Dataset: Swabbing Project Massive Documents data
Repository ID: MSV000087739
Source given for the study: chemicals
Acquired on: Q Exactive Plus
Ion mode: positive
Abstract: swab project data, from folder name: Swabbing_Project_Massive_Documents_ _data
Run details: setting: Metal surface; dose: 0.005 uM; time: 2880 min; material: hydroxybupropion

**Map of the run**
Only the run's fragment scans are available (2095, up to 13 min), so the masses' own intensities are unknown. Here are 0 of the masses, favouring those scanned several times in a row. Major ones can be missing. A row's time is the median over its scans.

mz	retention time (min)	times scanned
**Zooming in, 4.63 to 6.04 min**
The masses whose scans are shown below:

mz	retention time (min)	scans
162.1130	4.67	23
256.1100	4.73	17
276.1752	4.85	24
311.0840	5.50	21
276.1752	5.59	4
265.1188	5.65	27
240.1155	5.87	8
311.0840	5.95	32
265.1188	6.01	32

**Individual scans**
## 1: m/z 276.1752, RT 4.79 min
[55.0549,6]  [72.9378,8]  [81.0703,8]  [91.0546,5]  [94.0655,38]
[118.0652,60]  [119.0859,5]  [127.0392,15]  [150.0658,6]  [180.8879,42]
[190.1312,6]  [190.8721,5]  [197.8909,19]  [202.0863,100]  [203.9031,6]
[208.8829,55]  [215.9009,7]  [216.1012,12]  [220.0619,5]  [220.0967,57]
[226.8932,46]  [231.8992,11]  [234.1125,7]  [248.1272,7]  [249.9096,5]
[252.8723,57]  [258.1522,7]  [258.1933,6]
Ion formula probably C20H22N+. A better scan would help confirm this. Much of the strong signal is not assigned to this ion.

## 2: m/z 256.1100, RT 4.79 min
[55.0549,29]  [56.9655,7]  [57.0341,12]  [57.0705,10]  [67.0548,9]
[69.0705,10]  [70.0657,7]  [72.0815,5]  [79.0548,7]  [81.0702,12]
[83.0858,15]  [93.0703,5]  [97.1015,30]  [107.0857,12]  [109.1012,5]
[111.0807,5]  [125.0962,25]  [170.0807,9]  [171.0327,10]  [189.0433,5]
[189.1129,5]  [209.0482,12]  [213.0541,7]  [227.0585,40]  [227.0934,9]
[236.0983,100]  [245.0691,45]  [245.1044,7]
Ion formula probably C13H19ClNO2+. A better scan would help confirm this.

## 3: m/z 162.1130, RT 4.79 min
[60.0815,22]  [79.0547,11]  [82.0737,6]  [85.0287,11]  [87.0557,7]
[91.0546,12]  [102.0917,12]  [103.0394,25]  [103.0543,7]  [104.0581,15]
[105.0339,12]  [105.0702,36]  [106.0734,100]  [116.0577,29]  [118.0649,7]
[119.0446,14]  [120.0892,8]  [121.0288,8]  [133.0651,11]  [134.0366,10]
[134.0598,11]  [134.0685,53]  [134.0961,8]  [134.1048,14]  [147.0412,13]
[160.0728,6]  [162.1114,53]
Composition C7H16NO3+; not identified further. A better scan would help confirm this. Much of the strong signal is not assigned to this ion.

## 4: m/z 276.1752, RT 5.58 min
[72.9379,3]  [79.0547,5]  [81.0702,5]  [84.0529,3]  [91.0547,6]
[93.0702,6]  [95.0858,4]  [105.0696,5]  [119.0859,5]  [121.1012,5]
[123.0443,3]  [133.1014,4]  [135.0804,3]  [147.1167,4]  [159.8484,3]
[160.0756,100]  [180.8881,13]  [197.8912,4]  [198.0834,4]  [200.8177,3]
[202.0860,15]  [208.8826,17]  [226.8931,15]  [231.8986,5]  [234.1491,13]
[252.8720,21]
Ion formula probably C20H22N+. A better scan would help confirm this. Much of the strong signal is not assigned to this ion.

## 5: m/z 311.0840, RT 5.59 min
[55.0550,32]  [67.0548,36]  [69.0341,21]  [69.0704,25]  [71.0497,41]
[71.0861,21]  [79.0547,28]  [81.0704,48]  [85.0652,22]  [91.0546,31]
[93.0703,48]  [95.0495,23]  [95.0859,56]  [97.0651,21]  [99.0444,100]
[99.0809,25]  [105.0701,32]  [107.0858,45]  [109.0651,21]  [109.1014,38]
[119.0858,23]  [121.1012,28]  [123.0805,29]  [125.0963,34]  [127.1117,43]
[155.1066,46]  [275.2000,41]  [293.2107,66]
Small ions: 119.0858 C9H11+, 109.1014 C8H13+, 107.0858 C8H11+, 105.0701 C8H9+, 95.0859 C7H11+, 93.0703 C7H9+, 91.0546 C7H7+, 81.0704 C6H9+, 79.0547 C6H7+, 71.0861 C5H11+, 71.0497 C4H7O+, 69.0704 C5H9+, 69.0341 C4H5O+, 67.0548 C5H7+, 55.0550 C4H7+.

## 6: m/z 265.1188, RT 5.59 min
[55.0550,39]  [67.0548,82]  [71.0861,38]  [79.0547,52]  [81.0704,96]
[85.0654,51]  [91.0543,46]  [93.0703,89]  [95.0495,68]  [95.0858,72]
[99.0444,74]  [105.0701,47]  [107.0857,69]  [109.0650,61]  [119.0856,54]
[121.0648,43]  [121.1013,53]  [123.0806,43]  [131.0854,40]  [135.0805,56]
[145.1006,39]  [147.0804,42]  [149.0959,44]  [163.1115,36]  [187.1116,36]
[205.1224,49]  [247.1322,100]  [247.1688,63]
Ion formula probably C13H17N2O4+. A better scan would help confirm this. Confidence 0.81.
Structure candidates for C13H16N2O4 [M+H]+, most likely first: Phenylacetylglutamine, NC(=O)CCC(NC(=O)Cc1ccccc1)C(=O)O (0.17) | not listed (0.83)
Annotated peaks: 55.0550 C4H7+ | 67.0548 C5H7+ | 71.0861 C5H11+ | 79.0547 C6H7+ | 81.0704 C6H9+ | 85.0654 C5H9O+ | 91.0543 C7H7+ | 93.0703 C7H9+ | 95.0495 C6H7O+ | 95.0858 C7H11+ | 99.0444 C5H7O2+ | 105.0701 C8H9+ | 107.0857 C8H11+ | 109.0650 C7H9O+ | 119.0856 C9H11+ | 121.0648 C8H9O+ | 121.1013 C9H13+ | 123.0806 C8H11O+ | 131.0854 C10H11+ | 135.0805 C9H11O+ | 145.1006 C11H13+ | 147.0804 C10H11O+ | 149.0959 C10H13O+ | 163.1115 C11H15O+

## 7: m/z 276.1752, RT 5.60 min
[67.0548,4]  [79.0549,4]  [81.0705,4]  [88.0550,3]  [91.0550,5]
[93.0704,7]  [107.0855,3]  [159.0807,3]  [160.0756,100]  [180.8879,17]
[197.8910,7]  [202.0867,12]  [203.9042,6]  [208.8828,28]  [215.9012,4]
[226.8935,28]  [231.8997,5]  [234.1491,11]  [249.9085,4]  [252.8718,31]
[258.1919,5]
Ion formula probably C20H22N+. A better scan would help confirm this. Much of the strong signal is not assigned to this ion.

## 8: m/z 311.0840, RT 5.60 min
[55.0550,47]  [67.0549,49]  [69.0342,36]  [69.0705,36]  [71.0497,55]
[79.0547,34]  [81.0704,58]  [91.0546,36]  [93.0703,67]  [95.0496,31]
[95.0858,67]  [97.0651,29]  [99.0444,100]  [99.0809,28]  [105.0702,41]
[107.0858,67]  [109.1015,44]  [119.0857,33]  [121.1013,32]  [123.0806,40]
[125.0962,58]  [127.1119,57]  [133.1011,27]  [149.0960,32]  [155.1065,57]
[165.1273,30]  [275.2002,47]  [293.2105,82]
Small ions: 119.0857 C9H11+, 109.1015 C8H13+, 107.0858 C8H11+, 105.0702 C8H9+, 95.0858 C7H11+, 93.0703 C7H9+, 91.0546 C7H7+, 81.0704 C6H9+, 79.0547 C6H7+, 71.0497 C4H7O+, 69.0705 C5H9+, 69.0342 C4H5O+, 67.0549 C5H7+, 55.0550 C4H7+.

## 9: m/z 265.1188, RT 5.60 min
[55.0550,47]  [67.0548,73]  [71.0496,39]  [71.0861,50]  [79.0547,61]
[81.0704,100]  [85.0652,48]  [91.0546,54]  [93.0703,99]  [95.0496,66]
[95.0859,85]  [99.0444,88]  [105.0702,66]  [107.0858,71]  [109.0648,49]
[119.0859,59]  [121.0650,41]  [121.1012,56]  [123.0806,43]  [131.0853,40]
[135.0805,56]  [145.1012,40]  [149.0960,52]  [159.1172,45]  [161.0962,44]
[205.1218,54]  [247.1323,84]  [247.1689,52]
Ion formula probably C13H17N2O4+. A better scan would help confirm this. Confidence 0.81.
Structure candidates for C13H16N2O4 [M+H]+, most likely first: Phenylacetylglutamine, NC(=O)CCC(NC(=O)Cc1ccccc1)C(=O)O (0.17) | not listed (0.83)
Annotated peaks: 55.0550 C4H7+ | 67.0548 C5H7+ | 71.0496 C4H7O+ | 71.0861 C5H11+ | 79.0547 C6H7+ | 81.0704 C6H9+ | 85.0652 C5H9O+ | 91.0546 C7H7+ | 93.0703 C7H9+ | 95.0496 C6H7O+ | 95.0859 C7H11+ | 99.0444 C5H7O2+ | 105.0702 C8H9+ | 107.0858 C8H11+ | 109.0648 C7H9O+ | 119.0859 C9H11+ | 121.0650 C8H9O+ | 121.1012 C9H13+ | 123.0806 C8H11O+ | 131.0853 C10H11+ | 135.0805 C9H11O+ | 145.1012 C11H13+ | 149.0960 C10H13O+ | 159.1172 C12H15+ | 161.0962 C11H13O+

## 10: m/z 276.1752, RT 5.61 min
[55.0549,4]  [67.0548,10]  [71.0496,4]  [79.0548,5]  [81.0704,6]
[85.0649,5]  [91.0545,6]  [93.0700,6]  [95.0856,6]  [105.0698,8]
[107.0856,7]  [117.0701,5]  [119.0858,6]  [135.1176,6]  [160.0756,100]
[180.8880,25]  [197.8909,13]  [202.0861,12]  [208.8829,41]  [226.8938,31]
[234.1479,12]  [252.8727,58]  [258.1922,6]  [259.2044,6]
Ion formula probably C20H22N+. A better scan would help confirm this. Much of the strong signal is not assigned to this ion.

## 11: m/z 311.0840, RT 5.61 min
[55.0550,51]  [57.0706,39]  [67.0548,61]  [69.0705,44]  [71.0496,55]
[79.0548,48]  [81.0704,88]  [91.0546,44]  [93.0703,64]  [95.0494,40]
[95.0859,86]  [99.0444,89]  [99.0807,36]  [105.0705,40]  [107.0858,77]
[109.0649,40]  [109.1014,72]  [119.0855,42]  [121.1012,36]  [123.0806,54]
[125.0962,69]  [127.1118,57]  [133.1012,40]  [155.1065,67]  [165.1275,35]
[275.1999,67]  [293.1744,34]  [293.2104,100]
Small ions: 119.0855 C9H11+, 109.1014 C8H13+, 107.0858 C8H11+, 105.0705 C8H9+, 95.0859 C7H11+, 93.0703 C7H9+, 91.0546 C7H7+, 81.0704 C6H9+, 79.0548 C6H7+, 69.0705 C5H9+, 67.0548 C5H7+, 57.0706 C4H9+, 55.0550 C4H7+.

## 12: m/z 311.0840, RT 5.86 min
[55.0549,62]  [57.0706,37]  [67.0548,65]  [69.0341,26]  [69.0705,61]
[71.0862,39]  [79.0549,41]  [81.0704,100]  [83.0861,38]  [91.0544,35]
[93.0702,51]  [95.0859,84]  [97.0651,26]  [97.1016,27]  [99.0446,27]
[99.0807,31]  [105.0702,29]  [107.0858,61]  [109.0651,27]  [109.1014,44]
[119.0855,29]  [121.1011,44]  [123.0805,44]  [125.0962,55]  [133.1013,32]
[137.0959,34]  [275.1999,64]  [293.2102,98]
Small ions: 119.0855 C9H11+, 109.1014 C8H13+, 107.0858 C8H11+, 105.0702 C8H9+, 97.1016 C7H13+, 95.0859 C7H11+, 93.0702 C7H9+, 91.0544 C7H7+, 83.0861 C6H11+, 81.0704 C6H9+, 79.0549 C6H7+, 71.0862 C5H11+, 69.0705 C5H9+, 69.0341 C4H5O+, 67.0548 C5H7+, 57.0706 C4H9+, 55.0549 C4H7+.

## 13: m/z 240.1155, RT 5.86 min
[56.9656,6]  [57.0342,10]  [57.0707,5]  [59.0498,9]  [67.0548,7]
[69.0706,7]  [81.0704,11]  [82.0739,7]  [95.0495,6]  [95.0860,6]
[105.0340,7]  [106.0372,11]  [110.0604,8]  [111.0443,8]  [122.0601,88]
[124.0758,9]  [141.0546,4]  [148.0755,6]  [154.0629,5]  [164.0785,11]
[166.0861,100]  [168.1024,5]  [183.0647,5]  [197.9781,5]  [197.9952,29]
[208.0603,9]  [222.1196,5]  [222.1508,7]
Small ions: 95.0860 C7H11+, 81.0704 C6H9+, 69.0706 C5H9+, 67.0548 C5H7+, 59.0498 C3H7O+, 57.0707 C4H9+, 57.0342 C3H5O+.

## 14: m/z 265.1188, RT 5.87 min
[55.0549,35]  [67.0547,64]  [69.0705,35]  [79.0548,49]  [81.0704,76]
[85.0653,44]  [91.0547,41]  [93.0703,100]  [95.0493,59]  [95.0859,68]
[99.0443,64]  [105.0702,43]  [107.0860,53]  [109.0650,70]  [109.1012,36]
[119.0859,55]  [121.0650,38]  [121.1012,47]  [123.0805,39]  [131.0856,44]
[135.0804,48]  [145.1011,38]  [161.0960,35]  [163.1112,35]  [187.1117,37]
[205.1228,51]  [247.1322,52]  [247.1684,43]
Ion formula probably C13H17N2O4+. A better scan would help confirm this. Confidence 0.85.
Structure candidates for C13H16N2O4 [M+H]+, most likely first: Phenylacetylglutamine, NC(=O)CCC(NC(=O)Cc1ccccc1)C(=O)O (0.18) | not listed (0.82)
Annotated peaks: 55.0549 C4H7+ | 67.0547 C5H7+ | 69.0705 C5H9+ | 79.0548 C6H7+ | 81.0704 C6H9+ | 85.0653 C5H9O+ | 91.0547 C7H7+ | 93.0703 C7H9+ | 95.0493 C6H7O+ | 95.0859 C7H11+ | 99.0443 C5H7O2+ | 105.0702 C8H9+ | 107.0860 C8H11+ | 109.0650 C7H9O+ | 109.1012 C8H13+ | 119.0859 C9H11+ | 121.0650 C8H9O+ | 121.1012 C9H13+ | 123.0805 C8H11O+ | 131.0856 C10H11+ | 135.0804 C9H11O+ | 145.1011 C11H13+ | 161.0960 C11H13O+ | 163.1112 C11H15O+

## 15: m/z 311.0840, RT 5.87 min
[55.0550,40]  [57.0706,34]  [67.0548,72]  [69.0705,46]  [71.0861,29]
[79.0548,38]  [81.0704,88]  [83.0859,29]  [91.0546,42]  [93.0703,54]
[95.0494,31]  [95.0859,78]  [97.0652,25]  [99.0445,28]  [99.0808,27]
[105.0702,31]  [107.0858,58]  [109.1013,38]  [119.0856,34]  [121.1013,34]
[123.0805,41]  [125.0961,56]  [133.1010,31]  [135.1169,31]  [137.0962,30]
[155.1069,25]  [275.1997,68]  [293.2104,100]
Small ions: 119.0856 C9H11+, 109.1013 C8H13+, 107.0858 C8H11+, 105.0702 C8H9+, 95.0859 C7H11+, 93.0703 C7H9+, 91.0546 C7H7+, 83.0859 C6H11+, 81.0704 C6H9+, 79.0548 C6H7+, 71.0861 C5H11+, 69.0705 C5H9+, 67.0548 C5H7+, 57.0706 C4H9+, 55.0550 C4H7+.

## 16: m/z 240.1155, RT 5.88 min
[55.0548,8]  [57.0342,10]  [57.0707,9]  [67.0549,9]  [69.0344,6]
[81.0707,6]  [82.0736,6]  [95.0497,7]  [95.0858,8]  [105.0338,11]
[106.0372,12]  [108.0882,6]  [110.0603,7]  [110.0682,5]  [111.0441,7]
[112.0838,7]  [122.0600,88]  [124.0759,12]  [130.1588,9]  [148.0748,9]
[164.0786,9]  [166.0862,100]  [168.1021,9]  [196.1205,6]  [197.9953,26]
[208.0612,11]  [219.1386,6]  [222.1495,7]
Small ions: 95.0858 C7H11+, 81.0707 C6H9+, 69.0344 C4H5O+, 67.0549 C5H7+, 57.0707 C4H9+, 57.0342 C3H5O+, 55.0548 C4H7+.

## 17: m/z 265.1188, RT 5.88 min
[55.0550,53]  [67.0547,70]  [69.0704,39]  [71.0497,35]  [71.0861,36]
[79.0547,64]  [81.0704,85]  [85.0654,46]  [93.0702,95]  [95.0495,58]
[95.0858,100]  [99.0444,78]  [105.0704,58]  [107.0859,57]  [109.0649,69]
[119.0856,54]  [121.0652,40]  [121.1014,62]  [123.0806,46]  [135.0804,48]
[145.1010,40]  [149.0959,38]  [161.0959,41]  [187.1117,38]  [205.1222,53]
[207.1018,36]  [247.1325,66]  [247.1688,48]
Ion formula probably C13H17N2O4+. A better scan would help confirm this. Confidence 0.85.
Structure candidates for C13H16N2O4 [M+H]+, most likely first: Phenylacetylglutamine, NC(=O)CCC(NC(=O)Cc1ccccc1)C(=O)O (0.18) | not listed (0.82)
Annotated peaks: 55.0550 C4H7+ | 67.0547 C5H7+ | 69.0704 C5H9+ | 71.0497 C4H7O+ | 71.0861 C5H11+ | 79.0547 C6H7+ | 81.0704 C6H9+ | 85.0654 C5H9O+ | 93.0702 C7H9+ | 95.0495 C6H7O+ | 95.0858 C7H11+ | 99.0444 C5H7O2+ | 105.0704 C8H9+ | 107.0859 C8H11+ | 109.0649 C7H9O+ | 119.0856 C9H11+ | 121.0652 C8H9O+ | 121.1014 C9H13+ | 123.0806 C8H11O+ | 135.0804 C9H11O+ | 145.1010 C11H13+ | 149.0959 C10H13O+ | 161.0959 C11H13O+ | 207.1018 C12H15O3+ loss of CH2N2O

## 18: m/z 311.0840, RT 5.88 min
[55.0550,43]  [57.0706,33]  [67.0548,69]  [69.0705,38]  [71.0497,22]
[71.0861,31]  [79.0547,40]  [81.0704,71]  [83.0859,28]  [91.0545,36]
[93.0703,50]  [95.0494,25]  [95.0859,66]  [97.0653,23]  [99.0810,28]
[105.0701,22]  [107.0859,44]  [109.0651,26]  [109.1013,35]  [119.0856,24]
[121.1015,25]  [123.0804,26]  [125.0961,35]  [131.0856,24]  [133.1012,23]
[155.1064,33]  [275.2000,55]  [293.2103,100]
Small ions: 131.0856 C10H11+, 119.0856 C9H11+, 109.1013 C8H13+, 107.0859 C8H11+, 105.0701 C8H9+, 99.0810 C6H11O+, 95.0859 C7H11+, 93.0703 C7H9+, 91.0545 C7H7+, 83.0859 C6H11+, 81.0704 C6H9+, 79.0547 C6H7+, 71.0861 C5H11+, 71.0497 C4H7O+, 69.0705 C5H9+, 67.0548 C5H7+, 57.0706 C4H9+, 55.0550 C4H7+.

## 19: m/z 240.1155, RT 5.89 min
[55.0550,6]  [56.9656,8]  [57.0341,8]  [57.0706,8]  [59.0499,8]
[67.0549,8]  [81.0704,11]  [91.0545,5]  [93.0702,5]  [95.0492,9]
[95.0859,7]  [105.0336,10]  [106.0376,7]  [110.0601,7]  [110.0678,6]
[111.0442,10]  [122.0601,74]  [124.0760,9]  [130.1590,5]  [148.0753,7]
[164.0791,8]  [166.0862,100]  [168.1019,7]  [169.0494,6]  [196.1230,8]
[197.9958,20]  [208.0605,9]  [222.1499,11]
Small ions: 95.0859 C7H11+, 91.0545 C7H7+, 81.0704 C6H9+, 67.0549 C5H7+, 59.0499 C3H7O+, 57.0706 C4H9+, 57.0341 C3H5O+, 55.0550 C4H7+.

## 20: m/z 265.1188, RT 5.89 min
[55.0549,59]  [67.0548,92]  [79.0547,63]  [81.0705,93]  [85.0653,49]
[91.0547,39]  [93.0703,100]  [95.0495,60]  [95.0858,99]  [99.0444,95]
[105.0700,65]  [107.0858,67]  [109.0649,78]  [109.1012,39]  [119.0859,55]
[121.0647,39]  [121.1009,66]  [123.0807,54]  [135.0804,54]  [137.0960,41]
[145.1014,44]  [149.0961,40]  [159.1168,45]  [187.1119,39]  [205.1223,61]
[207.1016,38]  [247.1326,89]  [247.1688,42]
Ion formula probably C13H17N2O4+. A better scan would help confirm this. Confidence 0.85.
Structure candidates for C13H16N2O4 [M+H]+, most likely first: Phenylacetylglutamine, NC(=O)CCC(NC(=O)Cc1ccccc1)C(=O)O (0.18) | not listed (0.82)
Annotated peaks: 55.0549 C4H7+ | 67.0548 C5H7+ | 79.0547 C6H7+ | 81.0705 C6H9+ | 85.0653 C5H9O+ | 91.0547 C7H7+ | 93.0703 C7H9+ | 95.0495 C6H7O+ | 95.0858 C7H11+ | 99.0444 C5H7O2+ | 105.0700 C8H9+ | 107.0858 C8H11+ | 109.0649 C7H9O+ | 109.1012 C8H13+ | 119.0859 C9H11+ | 121.0647 C8H9O+ | 121.1009 C9H13+ | 123.0807 C8H11O+ | 135.0804 C9H11O+ | 137.0960 C9H13O+ | 145.1014 C11H13+ | 149.0961 C10H13O+ | 159.1168 C12H15+ | 207.1016 C12H15O3+ loss of CH2N2O

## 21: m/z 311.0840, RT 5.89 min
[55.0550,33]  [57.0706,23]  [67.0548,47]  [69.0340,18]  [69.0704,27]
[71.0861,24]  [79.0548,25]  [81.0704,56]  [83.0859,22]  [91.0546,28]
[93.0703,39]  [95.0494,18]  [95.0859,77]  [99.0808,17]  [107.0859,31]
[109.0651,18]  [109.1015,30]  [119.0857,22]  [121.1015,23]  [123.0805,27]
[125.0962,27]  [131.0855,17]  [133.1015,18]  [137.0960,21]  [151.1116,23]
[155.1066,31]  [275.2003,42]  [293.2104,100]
Small ions: 131.0855 C10H11+, 119.0857 C9H11+, 109.1015 C8H13+, 107.0859 C8H11+, 95.0859 C7H11+, 93.0703 C7H9+, 91.0546 C7H7+, 83.0859 C6H11+, 81.0704 C6H9+, 79.0548 C6H7+, 71.0861 C5H11+, 69.0704 C5H9+, 69.0340 C4H5O+, 67.0548 C5H7+, 57.0706 C4H9+, 55.0550 C4H7+.

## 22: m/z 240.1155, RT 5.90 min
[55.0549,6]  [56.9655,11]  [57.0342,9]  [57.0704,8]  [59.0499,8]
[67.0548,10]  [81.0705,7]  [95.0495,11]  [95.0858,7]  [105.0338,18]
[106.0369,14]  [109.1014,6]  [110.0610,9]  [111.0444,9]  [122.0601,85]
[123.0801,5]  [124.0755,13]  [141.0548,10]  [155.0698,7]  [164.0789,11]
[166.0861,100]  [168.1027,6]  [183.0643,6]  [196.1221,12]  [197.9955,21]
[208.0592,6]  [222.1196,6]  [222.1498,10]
Small ions: 110.0610 C6H8NO+, 109.1014 C8H13+, 95.0858 C7H11+, 81.0705 C6H9+, 67.0548 C5H7+, 59.0499 C3H7O+, 57.0704 C4H9+, 57.0342 C3H5O+, 55.0549 C4H7+.

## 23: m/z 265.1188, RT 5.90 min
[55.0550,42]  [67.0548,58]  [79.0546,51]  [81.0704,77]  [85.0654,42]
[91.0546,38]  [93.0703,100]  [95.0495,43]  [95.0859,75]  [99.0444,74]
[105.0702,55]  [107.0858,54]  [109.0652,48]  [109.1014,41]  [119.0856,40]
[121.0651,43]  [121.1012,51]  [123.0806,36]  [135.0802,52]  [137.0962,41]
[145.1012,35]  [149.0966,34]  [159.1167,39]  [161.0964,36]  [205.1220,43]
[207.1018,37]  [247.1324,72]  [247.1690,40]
Ion formula probably C13H17N2O4+. A better scan would help confirm this. Confidence 0.85.
Structure candidates for C13H16N2O4 [M+H]+, most likely first: Phenylacetylglutamine, NC(=O)CCC(NC(=O)Cc1ccccc1)C(=O)O (0.18) | not listed (0.82)
Annotated peaks: 55.0550 C4H7+ | 67.0548 C5H7+ | 79.0546 C6H7+ | 81.0704 C6H9+ | 85.0654 C5H9O+ | 91.0546 C7H7+ | 93.0703 C7H9+ | 95.0495 C6H7O+ | 95.0859 C7H11+ | 99.0444 C5H7O2+ | 105.0702 C8H9+ | 107.0858 C8H11+ | 109.0652 C7H9O+ | 109.1014 C8H13+ | 119.0856 C9H11+ | 121.0651 C8H9O+ | 121.1012 C9H13+ | 123.0806 C8H11O+ | 135.0802 C9H11O+ | 137.0962 C9H13O+ | 145.1012 C11H13+ | 149.0966 C10H13O+ | 159.1167 C12H15+ | 161.0964 C11H13O+ | 207.1018 C12H15O3+ loss of CH2N2O

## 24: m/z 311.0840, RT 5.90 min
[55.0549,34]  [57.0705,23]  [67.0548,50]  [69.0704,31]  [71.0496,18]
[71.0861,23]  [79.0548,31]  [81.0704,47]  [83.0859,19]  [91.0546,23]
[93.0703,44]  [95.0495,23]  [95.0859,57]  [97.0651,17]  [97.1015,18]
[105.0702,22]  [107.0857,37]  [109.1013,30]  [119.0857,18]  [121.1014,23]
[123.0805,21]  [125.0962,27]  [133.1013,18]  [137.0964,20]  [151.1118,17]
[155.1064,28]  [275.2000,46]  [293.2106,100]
Small ions: 119.0857 C9H11+, 109.1013 C8H13+, 107.0857 C8H11+, 105.0702 C8H9+, 97.1015 C7H13+, 95.0859 C7H11+, 93.0703 C7H9+, 91.0546 C7H7+, 83.0859 C6H11+, 81.0704 C6H9+, 79.0548 C6H7+, 71.0861 C5H11+, 69.0704 C5H9+, 67.0548 C5H7+, 57.0705 C4H9+, 55.0549 C4H7+.

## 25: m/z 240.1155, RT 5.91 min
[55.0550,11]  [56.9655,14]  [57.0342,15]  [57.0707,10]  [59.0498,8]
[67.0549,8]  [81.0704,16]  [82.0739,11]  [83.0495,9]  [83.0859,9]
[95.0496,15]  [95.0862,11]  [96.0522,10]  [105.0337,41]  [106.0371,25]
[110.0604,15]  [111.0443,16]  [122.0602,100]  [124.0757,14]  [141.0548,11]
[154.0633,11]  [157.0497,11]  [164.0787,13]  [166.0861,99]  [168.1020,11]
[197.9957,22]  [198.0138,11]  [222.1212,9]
Small ions: 95.0862 C7H11+, 83.0859 C6H11+, 81.0704 C6H9+, 67.0549 C5H7+, 59.0498 C3H7O+, 57.0707 C4H9+, 57.0342 C3H5O+, 55.0550 C4H7+.

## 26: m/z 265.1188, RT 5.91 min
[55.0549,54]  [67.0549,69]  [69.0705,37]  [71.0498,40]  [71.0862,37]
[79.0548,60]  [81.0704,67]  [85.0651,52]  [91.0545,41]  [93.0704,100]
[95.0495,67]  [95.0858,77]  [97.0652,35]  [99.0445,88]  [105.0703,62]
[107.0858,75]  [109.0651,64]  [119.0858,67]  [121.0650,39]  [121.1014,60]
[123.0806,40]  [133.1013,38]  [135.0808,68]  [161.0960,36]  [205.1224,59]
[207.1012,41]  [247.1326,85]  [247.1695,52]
Ion formula probably C13H17N2O4+. A better scan would help confirm this. Confidence 0.85.
Structure candidates for C13H16N2O4 [M+H]+, most likely first: Phenylacetylglutamine, NC(=O)CCC(NC(=O)Cc1ccccc1)C(=O)O (0.18) | not listed (0.82)
Annotated peaks: 55.0549 C4H7+ | 67.0549 C5H7+ | 69.0705 C5H9+ | 71.0498 C4H7O+ | 71.0862 C5H11+ | 79.0548 C6H7+ | 81.0704 C6H9+ | 85.0651 C5H9O+ | 91.0545 C7H7+ | 93.0704 C7H9+ | 95.0495 C6H7O+ | 95.0858 C7H11+ | 97.0652 C6H9O+ | 99.0445 C5H7O2+ | 105.0703 C8H9+ | 107.0858 C8H11+ | 109.0651 C7H9O+ | 119.0858 C9H11+ | 121.0650 C8H9O+ | 121.1014 C9H13+ | 123.0806 C8H11O+ | 133.1013 C10H13+ | 135.0808 C9H11O+ | 161.0960 C11H13O+ | 207.1012 C12H15O3+ loss of CH2N2O

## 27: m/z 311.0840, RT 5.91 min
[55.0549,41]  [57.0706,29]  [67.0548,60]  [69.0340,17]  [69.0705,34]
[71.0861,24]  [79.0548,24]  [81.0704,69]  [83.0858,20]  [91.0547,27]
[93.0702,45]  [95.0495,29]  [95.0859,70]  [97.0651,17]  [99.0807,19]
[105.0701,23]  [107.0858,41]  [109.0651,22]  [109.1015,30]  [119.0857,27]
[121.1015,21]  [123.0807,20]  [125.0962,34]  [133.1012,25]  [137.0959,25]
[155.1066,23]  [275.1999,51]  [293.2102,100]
Small ions: 119.0857 C9H11+, 109.1015 C8H13+, 107.0858 C8H11+, 105.0701 C8H9+, 95.0859 C7H11+, 93.0702 C7H9+, 91.0547 C7H7+, 83.0858 C6H11+, 81.0704 C6H9+, 79.0548 C6H7+, 71.0861 C5H11+, 69.0705 C5H9+, 69.0340 C4H5O+, 67.0548 C5H7+, 57.0706 C4H9+, 55.0549 C4H7+.

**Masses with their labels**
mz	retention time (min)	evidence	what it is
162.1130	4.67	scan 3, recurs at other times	probably C7H16NO3+ (the spectrum may be mixed) (perhaps background, or a peak's tail)
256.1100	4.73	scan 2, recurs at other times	tentatively C13H19ClNO2+ (perhaps background, or a peak's tail)
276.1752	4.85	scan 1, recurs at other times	tentatively C20H22N+ (the spectrum may be mixed) (perhaps background, or a peak's tail)
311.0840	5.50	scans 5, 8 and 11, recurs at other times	unknown (perhaps background, or a peak's tail)
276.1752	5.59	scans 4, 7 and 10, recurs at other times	tentatively C20H22N+ (the spectrum may be mixed) (perhaps background, or a peak's tail)
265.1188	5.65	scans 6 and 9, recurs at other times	tentatively C13H17N2O4+ (perhaps background, or a peak's tail)
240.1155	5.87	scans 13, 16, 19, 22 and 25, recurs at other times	unknown (perhaps background, or a peak's tail)
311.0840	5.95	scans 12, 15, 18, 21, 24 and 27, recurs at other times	unknown (perhaps background, or a peak's tail)
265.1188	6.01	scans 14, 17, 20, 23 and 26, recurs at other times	tentatively C13H17N2O4+ (perhaps background, or a peak's tail)